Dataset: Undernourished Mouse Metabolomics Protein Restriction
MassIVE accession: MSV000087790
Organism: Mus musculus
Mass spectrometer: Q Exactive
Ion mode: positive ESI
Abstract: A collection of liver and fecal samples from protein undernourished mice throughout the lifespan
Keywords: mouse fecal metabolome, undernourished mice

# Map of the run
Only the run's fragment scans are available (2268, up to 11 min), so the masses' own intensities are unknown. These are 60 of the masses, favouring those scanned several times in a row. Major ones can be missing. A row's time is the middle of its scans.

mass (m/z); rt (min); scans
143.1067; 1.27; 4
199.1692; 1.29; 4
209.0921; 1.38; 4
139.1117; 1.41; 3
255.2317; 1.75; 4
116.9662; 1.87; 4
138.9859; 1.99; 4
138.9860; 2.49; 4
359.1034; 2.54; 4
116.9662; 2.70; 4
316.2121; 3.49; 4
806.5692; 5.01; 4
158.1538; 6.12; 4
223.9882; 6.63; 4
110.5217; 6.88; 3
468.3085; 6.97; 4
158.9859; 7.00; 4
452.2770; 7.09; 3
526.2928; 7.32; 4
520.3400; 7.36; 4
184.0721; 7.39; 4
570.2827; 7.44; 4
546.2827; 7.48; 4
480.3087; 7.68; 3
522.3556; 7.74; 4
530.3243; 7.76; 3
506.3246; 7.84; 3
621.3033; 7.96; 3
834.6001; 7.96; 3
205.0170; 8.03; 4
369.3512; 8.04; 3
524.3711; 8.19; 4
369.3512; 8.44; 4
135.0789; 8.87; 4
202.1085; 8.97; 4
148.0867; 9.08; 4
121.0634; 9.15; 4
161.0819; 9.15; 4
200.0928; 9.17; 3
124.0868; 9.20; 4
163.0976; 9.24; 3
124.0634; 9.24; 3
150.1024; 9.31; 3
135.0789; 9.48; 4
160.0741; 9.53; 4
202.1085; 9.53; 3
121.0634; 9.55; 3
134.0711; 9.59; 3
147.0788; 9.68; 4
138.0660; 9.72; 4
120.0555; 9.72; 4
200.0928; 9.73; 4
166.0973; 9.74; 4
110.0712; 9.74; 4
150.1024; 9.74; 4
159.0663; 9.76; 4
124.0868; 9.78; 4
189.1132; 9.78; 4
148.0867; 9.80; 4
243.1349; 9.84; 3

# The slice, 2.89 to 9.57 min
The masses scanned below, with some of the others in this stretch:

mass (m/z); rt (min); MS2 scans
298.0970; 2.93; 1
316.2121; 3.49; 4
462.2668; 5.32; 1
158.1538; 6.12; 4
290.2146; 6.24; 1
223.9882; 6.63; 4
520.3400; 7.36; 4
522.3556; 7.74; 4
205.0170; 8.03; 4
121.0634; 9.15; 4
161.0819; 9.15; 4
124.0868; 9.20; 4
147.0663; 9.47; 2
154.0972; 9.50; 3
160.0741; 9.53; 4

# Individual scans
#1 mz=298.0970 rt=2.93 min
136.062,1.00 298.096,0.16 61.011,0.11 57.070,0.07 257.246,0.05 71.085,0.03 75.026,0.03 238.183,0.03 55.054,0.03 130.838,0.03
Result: [M+H]+ of C11H15N5O3S: 5'-methylthioadenosine, CSCC1OC(n2cnc3c(N)ncnc32)C(O)C1O. (p = 0.93). Class: 5'-deoxyribonucleosides.
Ranked candidates for C11H15N5O3S [M+H]+: 5'-methylthioadenosine, CSCC1OC(n2cnc3c(N)ncnc32)C(O)C1O, p=0.93; none of these, p=0.07
Peak assignments: 57.070: C4H9+; 61.011: C2H5S+; 136.062: C5H6N5+ protonated adenine; 298.096: C11H16N5O3S+ precursor

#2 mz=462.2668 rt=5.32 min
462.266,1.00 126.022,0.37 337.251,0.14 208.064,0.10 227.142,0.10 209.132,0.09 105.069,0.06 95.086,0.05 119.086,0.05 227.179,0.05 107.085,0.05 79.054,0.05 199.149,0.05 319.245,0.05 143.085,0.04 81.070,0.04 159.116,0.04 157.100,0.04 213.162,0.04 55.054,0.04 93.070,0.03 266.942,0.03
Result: Best ion formula, uncertain: C26H40NO4S+. (p = 0.64).
Peak assignments: 55.054: C4H7+; 79.054: C6H7+; 81.070: C6H9+; 93.070: C7H9+; 95.086: C7H11+; 105.069: C8H9+; 107.085: C8H11+; 119.086: C9H11+; 126.022: C2H8NO3S+; 143.085: C11H11+; 157.100: C12H13+; 159.116: C12H15+; 199.149: C15H19+; 208.064: C7H14NO4S+; 209.132: C16H17+; 227.142: C16H19O+; 227.179: C17H23+; 319.245: C21H35S+; 337.251: C24H33O+; 462.266: C26H40NO4S+ precursor

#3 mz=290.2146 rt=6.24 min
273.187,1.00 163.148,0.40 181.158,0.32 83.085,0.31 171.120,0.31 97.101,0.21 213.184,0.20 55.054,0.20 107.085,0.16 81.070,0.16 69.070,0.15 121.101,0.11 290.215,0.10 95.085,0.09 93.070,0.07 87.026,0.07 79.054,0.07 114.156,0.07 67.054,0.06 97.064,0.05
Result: Best ion formula, uncertain: C15H32NO2S+. (p = 0.69).
Peak assignments: 55.054: C4H7+; 67.054: C5H7+; 69.070: C5H9+; 79.054: C6H7+; 81.070: C6H9+; 83.085: C6H11+; 87.026: C4H7S+; 93.070: C7H9+; 95.085: C7H11+; 97.064: C6H9O+; 97.101: C7H13+; 107.085: C8H11+; 121.101: C9H13+; 163.148: C12H19+; 171.120: C10H19S+; 181.158: C12H21O+; 213.184: C13H25O2+; 273.187: C15H29O2S+; 290.215: C15H32NO2S+ precursor

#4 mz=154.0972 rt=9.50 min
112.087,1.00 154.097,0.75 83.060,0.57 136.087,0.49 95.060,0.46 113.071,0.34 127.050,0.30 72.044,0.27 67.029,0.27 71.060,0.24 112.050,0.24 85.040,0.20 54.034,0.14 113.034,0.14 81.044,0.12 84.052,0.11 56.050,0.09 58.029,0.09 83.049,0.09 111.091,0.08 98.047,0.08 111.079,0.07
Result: Ion formula C7H12N3O+; adduct and structure open. (p = 1.00).
Peak assignments: 54.034: C3H4N+; 56.050: C3H6N+; 58.029: C2H4NO+; 67.029: C3H3N2+; 71.060: C3H7N2+; 72.044: C3H6NO+; 81.044: C4H5N2+; 83.049: C5H7O+; 83.060: C4H7N2+; 85.040: C3H5N2O+; 95.060: C5H7N2+; 111.091: C6H11N2+; 112.050: C4H6N3O+; 112.087: C5H10N3+; 113.071: C5H9N2O+; 136.087: C7H10N3+; 154.097: C7H12N3O+ precursor

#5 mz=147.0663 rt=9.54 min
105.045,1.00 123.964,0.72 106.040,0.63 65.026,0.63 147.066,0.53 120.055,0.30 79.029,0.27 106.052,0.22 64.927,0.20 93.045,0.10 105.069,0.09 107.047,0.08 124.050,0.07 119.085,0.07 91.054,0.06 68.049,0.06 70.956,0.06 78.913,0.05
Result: Ion formula C7H7N4+; adduct and structure open. (p = 0.99).
Peak assignments: 65.026: C4H3N+•; 79.029: C4H3N2+; 93.045: C5H5N2+; 105.045: C6H5N2+; 106.040: C5H4N3+; 106.052: C6H6N2+•; 120.055: C6H6N3+; 147.066: C7H7N4+ precursor

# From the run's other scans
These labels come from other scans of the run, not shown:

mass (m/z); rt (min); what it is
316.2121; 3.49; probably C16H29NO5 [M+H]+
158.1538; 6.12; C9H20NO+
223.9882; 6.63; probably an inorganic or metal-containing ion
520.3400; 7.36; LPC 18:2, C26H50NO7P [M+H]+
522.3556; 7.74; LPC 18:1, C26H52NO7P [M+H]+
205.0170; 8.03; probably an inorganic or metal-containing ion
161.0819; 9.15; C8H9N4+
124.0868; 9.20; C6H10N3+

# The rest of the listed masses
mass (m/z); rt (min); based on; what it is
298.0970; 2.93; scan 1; 5'-methylthioadenosine, C11H15N5O3S [M+H]+
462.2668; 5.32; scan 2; tentatively C26H40NO4S+
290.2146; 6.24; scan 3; tentatively C15H32NO2S+
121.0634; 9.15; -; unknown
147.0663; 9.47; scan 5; C7H7N4+
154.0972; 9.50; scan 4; C7H12N3O+
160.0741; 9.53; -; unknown